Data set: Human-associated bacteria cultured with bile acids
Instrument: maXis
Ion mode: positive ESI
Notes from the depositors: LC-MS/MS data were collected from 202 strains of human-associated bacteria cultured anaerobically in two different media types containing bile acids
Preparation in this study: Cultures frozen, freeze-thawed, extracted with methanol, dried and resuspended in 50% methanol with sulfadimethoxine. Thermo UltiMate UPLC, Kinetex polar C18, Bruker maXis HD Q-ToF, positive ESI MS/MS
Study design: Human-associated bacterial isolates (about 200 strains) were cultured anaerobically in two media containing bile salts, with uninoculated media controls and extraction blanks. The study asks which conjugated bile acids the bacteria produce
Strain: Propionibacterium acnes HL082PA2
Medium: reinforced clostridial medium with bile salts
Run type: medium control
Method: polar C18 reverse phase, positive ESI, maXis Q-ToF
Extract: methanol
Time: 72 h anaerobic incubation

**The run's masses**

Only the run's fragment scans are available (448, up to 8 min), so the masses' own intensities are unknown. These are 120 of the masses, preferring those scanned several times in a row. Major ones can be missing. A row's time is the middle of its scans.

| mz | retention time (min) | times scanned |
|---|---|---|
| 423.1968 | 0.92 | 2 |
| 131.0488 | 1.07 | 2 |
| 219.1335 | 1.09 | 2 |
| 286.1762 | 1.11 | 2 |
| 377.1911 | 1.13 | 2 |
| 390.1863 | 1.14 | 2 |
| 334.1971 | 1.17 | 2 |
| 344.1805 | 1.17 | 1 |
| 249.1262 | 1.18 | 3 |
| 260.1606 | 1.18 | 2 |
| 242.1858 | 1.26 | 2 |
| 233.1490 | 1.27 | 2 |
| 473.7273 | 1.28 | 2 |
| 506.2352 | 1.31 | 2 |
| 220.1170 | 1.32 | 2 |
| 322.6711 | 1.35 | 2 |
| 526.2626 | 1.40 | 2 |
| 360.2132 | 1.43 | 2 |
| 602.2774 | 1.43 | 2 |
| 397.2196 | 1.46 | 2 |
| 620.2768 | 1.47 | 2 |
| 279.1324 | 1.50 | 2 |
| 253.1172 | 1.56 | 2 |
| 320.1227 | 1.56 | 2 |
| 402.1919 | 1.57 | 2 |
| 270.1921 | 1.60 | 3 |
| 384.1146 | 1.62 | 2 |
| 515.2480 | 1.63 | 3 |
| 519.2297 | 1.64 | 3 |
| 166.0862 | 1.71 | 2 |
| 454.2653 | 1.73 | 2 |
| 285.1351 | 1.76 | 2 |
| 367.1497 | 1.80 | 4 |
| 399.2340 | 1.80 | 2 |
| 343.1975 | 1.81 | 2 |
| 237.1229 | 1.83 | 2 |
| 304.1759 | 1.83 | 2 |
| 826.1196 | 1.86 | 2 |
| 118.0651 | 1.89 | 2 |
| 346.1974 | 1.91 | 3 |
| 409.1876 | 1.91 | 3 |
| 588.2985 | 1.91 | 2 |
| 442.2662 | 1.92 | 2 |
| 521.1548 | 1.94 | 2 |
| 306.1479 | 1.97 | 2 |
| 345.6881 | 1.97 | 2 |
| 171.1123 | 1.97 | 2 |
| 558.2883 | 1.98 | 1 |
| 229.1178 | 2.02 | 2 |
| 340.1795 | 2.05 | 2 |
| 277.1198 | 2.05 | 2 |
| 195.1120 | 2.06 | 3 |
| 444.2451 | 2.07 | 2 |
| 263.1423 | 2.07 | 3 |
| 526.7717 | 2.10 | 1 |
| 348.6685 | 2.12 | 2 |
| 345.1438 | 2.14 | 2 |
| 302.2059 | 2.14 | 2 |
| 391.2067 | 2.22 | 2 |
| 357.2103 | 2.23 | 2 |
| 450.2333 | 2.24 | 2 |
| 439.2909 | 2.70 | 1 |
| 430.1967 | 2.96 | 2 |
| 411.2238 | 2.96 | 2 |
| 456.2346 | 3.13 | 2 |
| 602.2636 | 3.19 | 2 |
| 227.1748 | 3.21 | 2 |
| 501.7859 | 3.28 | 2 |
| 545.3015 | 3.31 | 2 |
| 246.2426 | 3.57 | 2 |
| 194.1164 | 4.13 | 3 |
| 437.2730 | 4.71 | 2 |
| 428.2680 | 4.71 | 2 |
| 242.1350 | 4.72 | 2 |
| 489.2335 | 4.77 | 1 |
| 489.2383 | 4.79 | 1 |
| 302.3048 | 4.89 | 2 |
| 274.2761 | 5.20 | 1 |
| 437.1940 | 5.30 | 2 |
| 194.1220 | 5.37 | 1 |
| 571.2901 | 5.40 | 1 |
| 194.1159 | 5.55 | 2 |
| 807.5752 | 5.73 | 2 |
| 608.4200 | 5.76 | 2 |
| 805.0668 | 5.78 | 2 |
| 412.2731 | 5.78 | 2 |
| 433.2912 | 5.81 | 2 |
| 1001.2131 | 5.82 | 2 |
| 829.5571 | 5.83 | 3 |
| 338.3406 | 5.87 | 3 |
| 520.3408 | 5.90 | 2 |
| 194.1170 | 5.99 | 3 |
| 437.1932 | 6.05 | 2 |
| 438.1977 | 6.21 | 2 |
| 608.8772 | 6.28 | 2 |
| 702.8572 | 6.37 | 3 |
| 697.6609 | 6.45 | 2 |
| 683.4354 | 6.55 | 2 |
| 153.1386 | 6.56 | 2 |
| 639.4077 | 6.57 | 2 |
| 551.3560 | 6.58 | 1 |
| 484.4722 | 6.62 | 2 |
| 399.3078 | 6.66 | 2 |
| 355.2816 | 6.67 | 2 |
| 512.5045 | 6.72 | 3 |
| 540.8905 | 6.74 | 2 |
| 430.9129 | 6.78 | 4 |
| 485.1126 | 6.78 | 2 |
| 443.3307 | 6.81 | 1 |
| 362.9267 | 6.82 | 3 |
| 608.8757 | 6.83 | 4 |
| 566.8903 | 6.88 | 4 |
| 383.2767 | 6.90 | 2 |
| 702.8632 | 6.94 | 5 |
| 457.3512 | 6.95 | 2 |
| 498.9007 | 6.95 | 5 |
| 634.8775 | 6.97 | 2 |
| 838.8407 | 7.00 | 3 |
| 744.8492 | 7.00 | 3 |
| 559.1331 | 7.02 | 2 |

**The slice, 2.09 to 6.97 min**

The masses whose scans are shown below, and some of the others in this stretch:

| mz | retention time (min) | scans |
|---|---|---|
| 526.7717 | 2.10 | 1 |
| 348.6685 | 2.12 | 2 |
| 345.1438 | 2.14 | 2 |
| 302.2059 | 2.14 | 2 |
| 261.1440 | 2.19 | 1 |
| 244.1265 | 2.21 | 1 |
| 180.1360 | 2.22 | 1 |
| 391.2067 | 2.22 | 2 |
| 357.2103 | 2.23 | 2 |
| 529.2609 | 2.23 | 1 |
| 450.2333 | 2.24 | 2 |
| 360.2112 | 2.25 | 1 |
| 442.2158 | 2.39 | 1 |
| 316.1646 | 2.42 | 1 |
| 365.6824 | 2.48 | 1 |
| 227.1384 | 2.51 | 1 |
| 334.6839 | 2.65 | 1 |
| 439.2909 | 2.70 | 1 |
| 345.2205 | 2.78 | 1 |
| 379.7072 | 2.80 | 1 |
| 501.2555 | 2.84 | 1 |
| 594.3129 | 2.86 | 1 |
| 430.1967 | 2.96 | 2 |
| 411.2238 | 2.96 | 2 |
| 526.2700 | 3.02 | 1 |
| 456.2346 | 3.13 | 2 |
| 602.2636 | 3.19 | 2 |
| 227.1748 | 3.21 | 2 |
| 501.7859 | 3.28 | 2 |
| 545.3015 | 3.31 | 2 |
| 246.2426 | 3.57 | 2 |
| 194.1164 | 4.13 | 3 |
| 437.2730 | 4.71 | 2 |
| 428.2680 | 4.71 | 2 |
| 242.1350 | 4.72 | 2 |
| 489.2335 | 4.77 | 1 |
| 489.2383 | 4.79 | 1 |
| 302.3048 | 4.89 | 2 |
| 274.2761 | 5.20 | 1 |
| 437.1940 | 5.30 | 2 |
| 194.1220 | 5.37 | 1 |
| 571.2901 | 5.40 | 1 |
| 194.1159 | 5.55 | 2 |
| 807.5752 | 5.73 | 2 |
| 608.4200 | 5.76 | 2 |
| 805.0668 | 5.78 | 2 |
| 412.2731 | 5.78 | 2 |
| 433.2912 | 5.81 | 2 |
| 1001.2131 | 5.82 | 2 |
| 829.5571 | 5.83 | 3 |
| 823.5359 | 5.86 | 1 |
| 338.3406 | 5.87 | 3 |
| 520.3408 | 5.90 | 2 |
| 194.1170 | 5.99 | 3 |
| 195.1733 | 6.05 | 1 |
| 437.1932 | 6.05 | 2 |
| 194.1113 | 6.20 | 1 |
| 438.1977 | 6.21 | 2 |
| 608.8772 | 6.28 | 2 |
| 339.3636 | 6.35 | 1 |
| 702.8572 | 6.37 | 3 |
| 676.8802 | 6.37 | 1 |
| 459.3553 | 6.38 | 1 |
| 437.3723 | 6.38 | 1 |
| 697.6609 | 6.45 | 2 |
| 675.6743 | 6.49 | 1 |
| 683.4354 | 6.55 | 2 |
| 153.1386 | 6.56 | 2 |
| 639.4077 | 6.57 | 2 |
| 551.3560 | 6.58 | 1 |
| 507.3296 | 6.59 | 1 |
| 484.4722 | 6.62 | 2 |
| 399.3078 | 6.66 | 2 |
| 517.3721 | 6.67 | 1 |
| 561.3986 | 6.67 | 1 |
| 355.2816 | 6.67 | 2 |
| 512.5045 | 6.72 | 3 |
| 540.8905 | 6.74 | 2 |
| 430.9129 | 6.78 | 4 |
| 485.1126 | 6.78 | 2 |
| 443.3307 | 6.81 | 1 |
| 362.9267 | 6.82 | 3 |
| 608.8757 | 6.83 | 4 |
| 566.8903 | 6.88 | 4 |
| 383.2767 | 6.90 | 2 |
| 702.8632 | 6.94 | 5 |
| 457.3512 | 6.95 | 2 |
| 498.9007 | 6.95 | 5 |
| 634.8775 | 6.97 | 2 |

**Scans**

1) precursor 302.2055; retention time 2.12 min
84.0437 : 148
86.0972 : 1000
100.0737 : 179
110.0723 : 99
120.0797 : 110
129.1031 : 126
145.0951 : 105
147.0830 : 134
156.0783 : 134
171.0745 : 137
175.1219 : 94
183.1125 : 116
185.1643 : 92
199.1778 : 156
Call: Best ion formula, uncertain: C14H28N3O4+. This scan alone may not settle the call. (p = 0.80).
Ranked candidates for C14H27N3O4 [M+H]+:
- Leu-Gly-Ile, CCC(C)C(NC(=O)CNC(=O)C(N)CC(C)C)C(=O)O: 0.11
- Gly-Ile-Ile, CCC(C)C(NC(=O)C(NC(=O)CN)C(C)CC)C(=O)O: 0.07
- Leu-Ile-Gly, CCC(C)C(NC(=O)C(N)CC(C)C)C(=O)NCC(=O)O: 0.07
- Ile-Gly-Ile, CCC(C)C(N)C(=O)NCC(=O)NC(C(=O)O)C(C)CC: 0.06
- CC(C)CC(N)C(=O)NCC(=O)NC(CC(C)C)C(=O)O: 0.04
- none of these: 0.65
Peak formulas, by exact mass:
- 84.0437 = C4H6NO+
- 86.0972 = C5H12N+
- 129.1031 = C6H13N2O+
- 175.1219 = C11H15N2+
- 183.1125 = C9H15N2O2+
- 185.1643 = C10H21N2O+

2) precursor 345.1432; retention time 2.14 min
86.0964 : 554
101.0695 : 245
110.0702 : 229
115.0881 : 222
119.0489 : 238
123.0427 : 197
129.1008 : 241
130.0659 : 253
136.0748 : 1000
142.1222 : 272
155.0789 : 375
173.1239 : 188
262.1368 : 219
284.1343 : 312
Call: Best ion formula, uncertain: C18H21N2O5+. This scan alone may not settle the call.

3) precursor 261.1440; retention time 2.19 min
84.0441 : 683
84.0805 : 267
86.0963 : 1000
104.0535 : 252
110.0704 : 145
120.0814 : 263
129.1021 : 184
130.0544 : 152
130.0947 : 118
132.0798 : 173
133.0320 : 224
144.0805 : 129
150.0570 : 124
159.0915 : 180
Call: Likely gamma-Glutamylleucine, CC(C)CC(NC(=O)CCC(N)C(=O)O)C(=O)O or a close isomer (C11H20N2O5, [M+H]+). (p = 0.75). Class: Carboxylic acids and derivatives.
Ranked candidates for C11H20N2O5 [M+H]+:
- gamma-Glutamylleucine, CC(C)CC(NC(=O)CCC(N)C(=O)O)C(=O)O: 0.42
- gamma-Glu-Ile, CCC(C)C(NC(=O)CCC(N)C(=O)O)C(=O)O: 0.11
- none of these: 0.47
Peak formulas, by exact mass:
- 84.0441 = C4H6NO+
- 84.0805 = C5H10N+
- 86.0963 = C5H12N+
- 120.0814 = C8H10N+
- 129.1021 = C6H13N2O+
- 132.0798 = C9H10N+
- 144.0805 = C10H10N+
- 159.0915 = C10H11N2+

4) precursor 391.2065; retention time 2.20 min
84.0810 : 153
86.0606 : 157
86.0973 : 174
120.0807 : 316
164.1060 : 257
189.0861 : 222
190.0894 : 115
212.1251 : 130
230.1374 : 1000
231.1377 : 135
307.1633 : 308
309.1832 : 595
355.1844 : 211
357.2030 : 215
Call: C17H31N2O8+; most likely C17H30N2O8 as [M+H]+. No structure assigned. (p = 0.84). Class: Carboxylic acids and derivatives. This scan alone may not settle the call.
Ranked candidates for C17H30N2O8 [M+H]+:
- CC(C)CC(NCC(=O)C(O)C(O)C(O)CO)C(=O)N1CCCC1C(=O)O (in silico): 0.14
- none of these: 0.86
Peak formulas, by exact mass:
- 84.0810 = C5H10N+
- 86.0606 = C4H8NO+
- 86.0973 = C5H12N+
- 120.0807 = C8H10N+
- 164.1060 = C10H14NO+
- 189.0861 = C7H13N2O4+
- 230.1374 = C11H20NO4+
- 231.1377 = C15H19O2+
- 355.1844 = C17H27N2O6+

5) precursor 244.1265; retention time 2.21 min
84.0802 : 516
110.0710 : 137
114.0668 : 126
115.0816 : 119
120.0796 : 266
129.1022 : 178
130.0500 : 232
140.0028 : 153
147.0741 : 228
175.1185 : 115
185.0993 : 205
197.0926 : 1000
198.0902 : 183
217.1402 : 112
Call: Low-mass fragments fit 84.0802 C5H10N+. Possible markers: 84.0802 (lysine or pipecolate immonium).

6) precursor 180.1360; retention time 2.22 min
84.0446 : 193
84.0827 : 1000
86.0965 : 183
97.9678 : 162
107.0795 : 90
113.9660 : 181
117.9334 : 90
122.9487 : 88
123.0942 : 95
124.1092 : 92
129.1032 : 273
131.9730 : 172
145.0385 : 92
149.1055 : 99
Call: Low-mass fragments fit 86.0965 C5H12N+. Possible markers: 86.0965 (leucine or isoleucine immonium).

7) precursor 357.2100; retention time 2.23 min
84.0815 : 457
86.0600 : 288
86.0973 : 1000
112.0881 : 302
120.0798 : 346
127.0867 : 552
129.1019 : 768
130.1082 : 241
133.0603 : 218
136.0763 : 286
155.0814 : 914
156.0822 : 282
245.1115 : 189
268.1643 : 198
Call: Low-mass fragments fit 136.0763 C8H10NO+, 127.0867 C6H11N2O+, 86.0973 C5H12N+, 86.0600 C4H8NO+, 84.0815 C5H10N+. Possible markers: 136.0763 (tyrosine immonium), 86.0973 (leucine or isoleucine immonium), 84.0815 (lysine or pipecolate immonium).

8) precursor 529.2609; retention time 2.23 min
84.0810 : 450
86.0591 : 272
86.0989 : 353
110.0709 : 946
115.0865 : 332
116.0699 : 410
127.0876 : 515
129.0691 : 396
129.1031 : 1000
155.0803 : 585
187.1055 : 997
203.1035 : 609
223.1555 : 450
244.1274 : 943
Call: Low-mass fragments fit 129.1031 C6H13N2O+, 129.0691 C10H9+, 116.0699 C5H10NO2+, 115.0865 C5H11N2O+, 110.0709 C5H8N3+, 86.0591 C4H8NO+, 84.0810 C5H10N+. Possible markers: 110.0709 (histidine immonium), 84.0810 (lysine or pipecolate immonium).

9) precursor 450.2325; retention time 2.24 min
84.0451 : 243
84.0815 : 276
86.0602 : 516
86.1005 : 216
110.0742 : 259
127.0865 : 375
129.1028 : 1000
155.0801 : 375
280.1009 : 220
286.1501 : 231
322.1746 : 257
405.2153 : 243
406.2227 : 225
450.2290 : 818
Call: Low-mass fragments fit 129.1028 C6H13N2O+, 86.0602 C4H8NO+, 84.0815 C5H10N+, 84.0451 C4H6NO+. Possible markers: 84.0815 (lysine or pipecolate immonium), 84.0451 (glutamate or glutamine fragment).

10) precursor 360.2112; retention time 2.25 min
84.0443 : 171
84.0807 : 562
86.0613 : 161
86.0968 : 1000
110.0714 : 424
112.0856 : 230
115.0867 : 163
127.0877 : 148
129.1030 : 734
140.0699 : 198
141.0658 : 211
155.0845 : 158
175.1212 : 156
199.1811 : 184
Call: C16H30N3O6+; most likely C16H29N3O6 as [M+H]+. No structure assigned. This scan alone may not settle the call. (p = 0.74).
Peak formulas, by exact mass:
- 84.0443 = C4H6NO+
- 84.0807 = C5H10N+
- 86.0968 = C5H12N+
- 110.0714 = C5H8N3+
- 115.0867 = C5H11N2O+
- 129.1030 = C6H13N2O+
- 140.0699 = C7H10NO2+
- 141.0658 = C6H9N2O2+
- 199.1811 = C11H23N2O+

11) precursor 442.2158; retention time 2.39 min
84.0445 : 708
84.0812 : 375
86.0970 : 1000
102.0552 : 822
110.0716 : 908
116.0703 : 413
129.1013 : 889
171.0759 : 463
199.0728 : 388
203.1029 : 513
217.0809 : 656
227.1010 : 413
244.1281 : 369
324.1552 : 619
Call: Low-mass fragments fit 171.0759 C7H11N2O3+, 116.0703 C5H10NO2+, 102.0552 C4H8NO2+, 86.0970 C5H12N+, 84.0812 C5H10N+, 84.0445 C4H6NO+. Possible markers: 86.0970 (leucine or isoleucine immonium), 84.0812 (lysine or pipecolate immonium), 84.0445 (glutamate or glutamine fragment).

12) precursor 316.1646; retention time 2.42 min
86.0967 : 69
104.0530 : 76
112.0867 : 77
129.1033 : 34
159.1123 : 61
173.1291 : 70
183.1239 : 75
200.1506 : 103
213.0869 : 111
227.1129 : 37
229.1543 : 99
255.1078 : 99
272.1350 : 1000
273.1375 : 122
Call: Low-mass fragments fit 112.0867 C5H10N3+, 86.0967 C5H12N+.

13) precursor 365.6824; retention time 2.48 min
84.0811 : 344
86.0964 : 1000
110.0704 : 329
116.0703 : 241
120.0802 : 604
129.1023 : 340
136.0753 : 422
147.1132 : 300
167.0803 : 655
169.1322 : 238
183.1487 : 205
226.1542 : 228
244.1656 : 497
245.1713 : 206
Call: Low-mass fragments fit 129.1023 C6H13N2O+, 120.0802 C8H10N+, 116.0703 C5H10NO2+, 110.0704 C5H8N3+, 86.0964 C5H12N+, 84.0811 C5H10N+. Possible markers: 120.0802 (phenylalanine immonium), 110.0704 (histidine immonium), 86.0964 (leucine or isoleucine immonium).

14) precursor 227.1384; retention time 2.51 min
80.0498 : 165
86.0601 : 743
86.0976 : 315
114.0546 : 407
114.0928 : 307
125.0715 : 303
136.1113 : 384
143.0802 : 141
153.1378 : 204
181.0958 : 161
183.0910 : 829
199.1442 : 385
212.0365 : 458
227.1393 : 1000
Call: Ion formula C11H19N2O3+; adduct and structure open. (p = 1.00). Class: Carboxylic acids and derivatives.
Peak formulas, by exact mass:
- 80.0498 = C5H6N+
- 86.0601 = C4H8NO+
- 114.0546 = C5H8NO2+
- 125.0715 = C6H9N2O+
- 136.1113 = C9H14N+
- 153.1378 = C9H17N2+
- 199.1442 = C10H19N2O2+
- 227.1393 = C11H19N2O3+ precursor

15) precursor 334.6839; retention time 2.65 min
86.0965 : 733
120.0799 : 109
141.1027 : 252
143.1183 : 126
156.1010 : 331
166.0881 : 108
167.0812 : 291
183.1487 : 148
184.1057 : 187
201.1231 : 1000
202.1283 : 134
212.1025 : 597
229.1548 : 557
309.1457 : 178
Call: Low-mass fragments fit 120.0799 C8H10N+, 86.0965 C5H12N+. Possible markers: 86.0965 (leucine or isoleucine immonium).

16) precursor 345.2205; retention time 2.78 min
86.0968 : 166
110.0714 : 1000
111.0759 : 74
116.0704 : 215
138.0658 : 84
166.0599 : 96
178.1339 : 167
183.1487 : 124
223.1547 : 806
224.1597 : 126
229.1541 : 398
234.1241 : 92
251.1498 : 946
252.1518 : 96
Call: Reads as magnesium adduct ion (MgC13H34N2O5Na+). (p = 0.51)

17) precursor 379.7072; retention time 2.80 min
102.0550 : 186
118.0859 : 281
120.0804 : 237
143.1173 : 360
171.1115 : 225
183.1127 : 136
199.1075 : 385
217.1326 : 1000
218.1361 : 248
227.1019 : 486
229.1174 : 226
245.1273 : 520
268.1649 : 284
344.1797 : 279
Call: Low-mass fragments fit 120.0804 C8H10N+, 118.0859 C5H12NO2+, 102.0550 C4H8NO2+. Possible markers: 120.0804 (phenylalanine immonium).

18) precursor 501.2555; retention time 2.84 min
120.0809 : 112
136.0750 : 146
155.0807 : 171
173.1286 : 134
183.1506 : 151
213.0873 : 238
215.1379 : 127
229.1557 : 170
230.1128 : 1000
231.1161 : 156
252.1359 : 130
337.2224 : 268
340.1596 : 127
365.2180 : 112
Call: Low-mass fragments fit 120.0809 C8H10N+. Tentative formulas, best first: C22H37N4O9+ 0.09.

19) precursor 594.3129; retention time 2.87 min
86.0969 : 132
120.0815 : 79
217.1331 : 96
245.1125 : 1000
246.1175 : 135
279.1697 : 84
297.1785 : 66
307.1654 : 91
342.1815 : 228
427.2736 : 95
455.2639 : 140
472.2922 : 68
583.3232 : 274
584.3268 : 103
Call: Low-mass fragments fit 120.0815 C8H10N+, 86.0969 C5H12N+.

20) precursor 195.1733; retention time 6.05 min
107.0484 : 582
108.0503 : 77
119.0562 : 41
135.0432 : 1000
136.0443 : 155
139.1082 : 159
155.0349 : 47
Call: C13H23O+; most likely C13H22O as [M+H]+. No structure assigned. Some main peaks are unassigned, so the spectrum may be mixed.

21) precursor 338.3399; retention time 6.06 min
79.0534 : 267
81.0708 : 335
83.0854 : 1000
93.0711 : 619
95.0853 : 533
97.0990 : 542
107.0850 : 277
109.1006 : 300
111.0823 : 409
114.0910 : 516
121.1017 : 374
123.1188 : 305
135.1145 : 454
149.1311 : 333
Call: C22H44NO+; most likely C22H43NO as [M+H]+. No structure assigned. (p = 0.93). Class: Fatty Acyls.
Peak formulas, by exact mass:
- 79.0534 = C6H7+
- 81.0708 = C6H9+
- 83.0854 = C6H11+
- 95.0853 = C7H11+
- 107.0850 = C8H11+
- 109.1006 = C8H13+
- 114.0910 = C6H12NO+
- 121.1017 = C9H13+

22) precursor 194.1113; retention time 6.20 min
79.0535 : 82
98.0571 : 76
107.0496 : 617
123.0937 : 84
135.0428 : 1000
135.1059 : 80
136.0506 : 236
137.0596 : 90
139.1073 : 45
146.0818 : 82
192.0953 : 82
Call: Unassigned.

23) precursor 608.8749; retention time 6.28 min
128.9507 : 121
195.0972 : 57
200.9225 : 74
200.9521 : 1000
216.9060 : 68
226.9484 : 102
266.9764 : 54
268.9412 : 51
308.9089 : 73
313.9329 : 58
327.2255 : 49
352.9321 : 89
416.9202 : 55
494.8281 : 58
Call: Likely inorganic or metal-containing ion. (p = 0.65)

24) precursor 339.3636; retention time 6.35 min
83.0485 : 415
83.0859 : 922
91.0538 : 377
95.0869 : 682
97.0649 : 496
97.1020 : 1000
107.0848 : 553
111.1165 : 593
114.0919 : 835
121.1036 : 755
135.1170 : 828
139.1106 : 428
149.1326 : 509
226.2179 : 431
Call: Low-mass fragments fit 135.1170 C10H15+, 114.0919 C6H12NO+, 111.1165 C8H15+, 107.0848 C8H11+, 97.1020 C7H13+, 91.0538 C7H7+, 83.0859 C6H11+. Possible markers: 91.0538 (benzyl or tropylium).

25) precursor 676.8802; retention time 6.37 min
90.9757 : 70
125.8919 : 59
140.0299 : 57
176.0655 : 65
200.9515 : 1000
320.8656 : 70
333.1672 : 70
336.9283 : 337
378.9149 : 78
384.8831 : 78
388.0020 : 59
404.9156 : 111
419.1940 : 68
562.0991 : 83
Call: Likely inorganic or metal-containing ion. (p = 0.65)

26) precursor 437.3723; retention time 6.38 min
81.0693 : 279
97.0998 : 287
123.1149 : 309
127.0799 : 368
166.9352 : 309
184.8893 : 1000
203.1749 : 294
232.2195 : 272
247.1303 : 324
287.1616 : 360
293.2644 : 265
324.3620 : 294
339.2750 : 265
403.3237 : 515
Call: Low-mass fragments fit 81.0693 C6H9+.

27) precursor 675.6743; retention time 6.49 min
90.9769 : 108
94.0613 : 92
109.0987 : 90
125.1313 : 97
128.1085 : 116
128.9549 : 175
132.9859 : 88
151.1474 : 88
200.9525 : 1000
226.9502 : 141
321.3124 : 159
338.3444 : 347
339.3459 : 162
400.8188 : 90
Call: Low-mass fragments fit 151.1474 C11H19+.

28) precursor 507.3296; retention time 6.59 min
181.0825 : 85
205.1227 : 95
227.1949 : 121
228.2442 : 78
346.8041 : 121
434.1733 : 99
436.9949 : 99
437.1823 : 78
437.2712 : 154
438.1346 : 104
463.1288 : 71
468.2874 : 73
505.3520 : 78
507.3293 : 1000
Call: Best ion formula, uncertain: C29H47O7+. This scan alone may not settle the call.

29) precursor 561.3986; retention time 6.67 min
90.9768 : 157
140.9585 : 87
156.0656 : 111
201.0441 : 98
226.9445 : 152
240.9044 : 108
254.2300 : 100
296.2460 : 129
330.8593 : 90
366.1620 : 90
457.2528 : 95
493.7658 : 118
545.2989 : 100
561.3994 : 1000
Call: Best ion formula, uncertain: C28H58NaO9+. This scan alone may not settle the call.

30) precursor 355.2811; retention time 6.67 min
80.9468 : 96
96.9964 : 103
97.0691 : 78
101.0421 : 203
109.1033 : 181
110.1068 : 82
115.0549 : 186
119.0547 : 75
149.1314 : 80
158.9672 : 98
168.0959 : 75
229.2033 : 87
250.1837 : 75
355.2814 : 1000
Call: Low-mass fragments fit 115.0549 C9H7+.

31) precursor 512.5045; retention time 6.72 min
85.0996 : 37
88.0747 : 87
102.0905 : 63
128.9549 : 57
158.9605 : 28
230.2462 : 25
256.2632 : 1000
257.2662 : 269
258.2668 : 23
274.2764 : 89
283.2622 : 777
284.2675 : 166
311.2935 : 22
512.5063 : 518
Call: Ion formula C32H66NO3+; adduct and structure open. This scan alone may not settle the call. (p = 0.96).
Peak formulas, by exact mass:
- 88.0747 = C4H10NO+
- 102.0905 = C5H12NO+
- 256.2632 = C16H34NO+
- 283.2622 = C18H35O2+
- 512.5063 = C32H66NO3+ precursor

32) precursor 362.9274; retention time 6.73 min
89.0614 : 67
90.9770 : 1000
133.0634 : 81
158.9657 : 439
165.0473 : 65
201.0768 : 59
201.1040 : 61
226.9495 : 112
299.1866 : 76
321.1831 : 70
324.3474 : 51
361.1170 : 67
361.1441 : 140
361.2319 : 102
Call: Likely salt cluster ion. (p = 0.97)

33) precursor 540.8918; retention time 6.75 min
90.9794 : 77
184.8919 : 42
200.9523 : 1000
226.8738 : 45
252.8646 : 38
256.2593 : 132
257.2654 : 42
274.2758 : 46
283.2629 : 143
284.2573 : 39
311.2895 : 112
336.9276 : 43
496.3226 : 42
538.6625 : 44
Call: Likely inorganic or metal-containing ion. (p = 0.80)

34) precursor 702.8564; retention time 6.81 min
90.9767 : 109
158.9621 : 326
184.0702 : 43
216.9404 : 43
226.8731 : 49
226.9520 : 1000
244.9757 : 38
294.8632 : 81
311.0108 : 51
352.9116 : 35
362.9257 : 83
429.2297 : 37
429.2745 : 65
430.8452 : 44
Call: Reads as salt cluster ion (C7H14O21P2Na9+). This scan alone may not settle the call. (p = 0.80)

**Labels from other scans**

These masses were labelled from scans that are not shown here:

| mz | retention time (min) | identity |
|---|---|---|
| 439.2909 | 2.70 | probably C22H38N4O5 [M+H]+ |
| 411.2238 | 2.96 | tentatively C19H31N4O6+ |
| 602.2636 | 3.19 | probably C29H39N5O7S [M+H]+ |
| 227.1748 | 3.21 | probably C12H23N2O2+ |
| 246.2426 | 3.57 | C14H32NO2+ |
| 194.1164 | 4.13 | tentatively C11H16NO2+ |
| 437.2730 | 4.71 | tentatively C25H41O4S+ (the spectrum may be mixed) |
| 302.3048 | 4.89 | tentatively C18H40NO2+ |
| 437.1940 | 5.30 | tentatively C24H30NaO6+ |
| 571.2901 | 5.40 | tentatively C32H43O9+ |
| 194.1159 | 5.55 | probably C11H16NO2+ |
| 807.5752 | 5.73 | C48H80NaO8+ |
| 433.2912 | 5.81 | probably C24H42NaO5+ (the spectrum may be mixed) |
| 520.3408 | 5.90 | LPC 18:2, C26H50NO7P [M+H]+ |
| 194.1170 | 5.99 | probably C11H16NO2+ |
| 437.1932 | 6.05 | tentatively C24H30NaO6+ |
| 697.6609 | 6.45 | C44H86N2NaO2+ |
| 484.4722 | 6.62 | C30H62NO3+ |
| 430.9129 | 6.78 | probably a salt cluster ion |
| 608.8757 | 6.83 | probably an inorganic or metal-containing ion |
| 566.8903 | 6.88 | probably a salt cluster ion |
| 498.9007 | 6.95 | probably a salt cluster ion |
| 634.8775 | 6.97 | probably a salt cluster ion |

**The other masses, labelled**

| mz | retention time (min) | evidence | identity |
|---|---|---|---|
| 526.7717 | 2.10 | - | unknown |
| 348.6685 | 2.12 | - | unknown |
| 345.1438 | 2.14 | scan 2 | tentatively C18H21N2O5+ |
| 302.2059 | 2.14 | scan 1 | tentatively C14H28N3O4+ |
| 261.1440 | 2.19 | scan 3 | likely gamma-Glutamylleucine or an isomer, C11H20N2O5 [M+H]+ |
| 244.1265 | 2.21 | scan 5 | unknown |
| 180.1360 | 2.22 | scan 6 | unknown |
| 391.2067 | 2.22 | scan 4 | probably C17H30N2O8 [M+H]+ |
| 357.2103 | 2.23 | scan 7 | unknown |
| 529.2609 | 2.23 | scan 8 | unknown |
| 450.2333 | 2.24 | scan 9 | unknown |
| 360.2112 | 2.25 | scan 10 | probably C16H29N3O6 [M+H]+ |
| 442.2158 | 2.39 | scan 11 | unknown |
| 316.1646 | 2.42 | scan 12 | unknown |
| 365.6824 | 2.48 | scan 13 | unknown |
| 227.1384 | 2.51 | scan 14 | C11H19N2O3+ |
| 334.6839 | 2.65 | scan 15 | unknown |
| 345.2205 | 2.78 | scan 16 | probably a magnesium adduct ion |
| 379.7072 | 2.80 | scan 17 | unknown |
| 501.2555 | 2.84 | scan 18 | unknown |
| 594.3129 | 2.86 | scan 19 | unknown |
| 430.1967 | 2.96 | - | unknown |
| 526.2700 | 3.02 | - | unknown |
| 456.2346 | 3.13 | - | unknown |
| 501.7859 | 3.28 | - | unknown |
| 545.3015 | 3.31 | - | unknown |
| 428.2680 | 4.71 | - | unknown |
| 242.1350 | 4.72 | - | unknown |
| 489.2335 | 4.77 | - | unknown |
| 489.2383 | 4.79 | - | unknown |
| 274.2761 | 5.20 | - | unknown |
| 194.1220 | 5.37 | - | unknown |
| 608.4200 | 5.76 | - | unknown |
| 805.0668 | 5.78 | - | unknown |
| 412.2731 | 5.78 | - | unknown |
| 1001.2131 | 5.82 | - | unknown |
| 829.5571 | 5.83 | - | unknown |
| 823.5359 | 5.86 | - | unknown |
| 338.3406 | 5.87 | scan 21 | probably C22H43NO [M+H]+ |
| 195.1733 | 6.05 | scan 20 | probably C13H22O [M+H]+ (the spectrum may be mixed) |
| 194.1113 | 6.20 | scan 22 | unknown |
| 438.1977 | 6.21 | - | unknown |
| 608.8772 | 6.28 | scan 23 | probably an inorganic or metal-containing ion |
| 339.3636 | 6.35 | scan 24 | unknown |
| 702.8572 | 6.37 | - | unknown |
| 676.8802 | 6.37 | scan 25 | probably an inorganic or metal-containing ion |
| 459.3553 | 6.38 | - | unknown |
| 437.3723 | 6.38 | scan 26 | unknown |
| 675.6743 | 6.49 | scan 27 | unknown |
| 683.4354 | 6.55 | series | likely a PEG-type polymer or detergent, one of a series with steps of C2H4O |
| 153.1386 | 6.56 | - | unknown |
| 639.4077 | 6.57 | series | likely a PEG-type polymer or detergent, one of a series with steps of C2H4O |
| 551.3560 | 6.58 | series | likely a PEG-type polymer or detergent, one of a series with steps of C2H4O |
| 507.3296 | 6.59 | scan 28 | tentatively C29H47O7+, in a PEG-type series, so probably a contaminant |
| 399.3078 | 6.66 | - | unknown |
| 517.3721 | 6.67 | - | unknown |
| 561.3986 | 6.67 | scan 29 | tentatively C28H58NaO9+ |
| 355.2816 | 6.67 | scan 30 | unknown |
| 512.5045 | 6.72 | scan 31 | probably C32H66NO3+ |
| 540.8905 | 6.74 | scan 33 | probably an inorganic or metal-containing ion |
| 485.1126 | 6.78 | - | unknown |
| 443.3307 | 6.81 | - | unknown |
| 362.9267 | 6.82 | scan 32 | probably a salt cluster ion |
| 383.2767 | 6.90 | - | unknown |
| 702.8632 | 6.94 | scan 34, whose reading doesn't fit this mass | unknown |
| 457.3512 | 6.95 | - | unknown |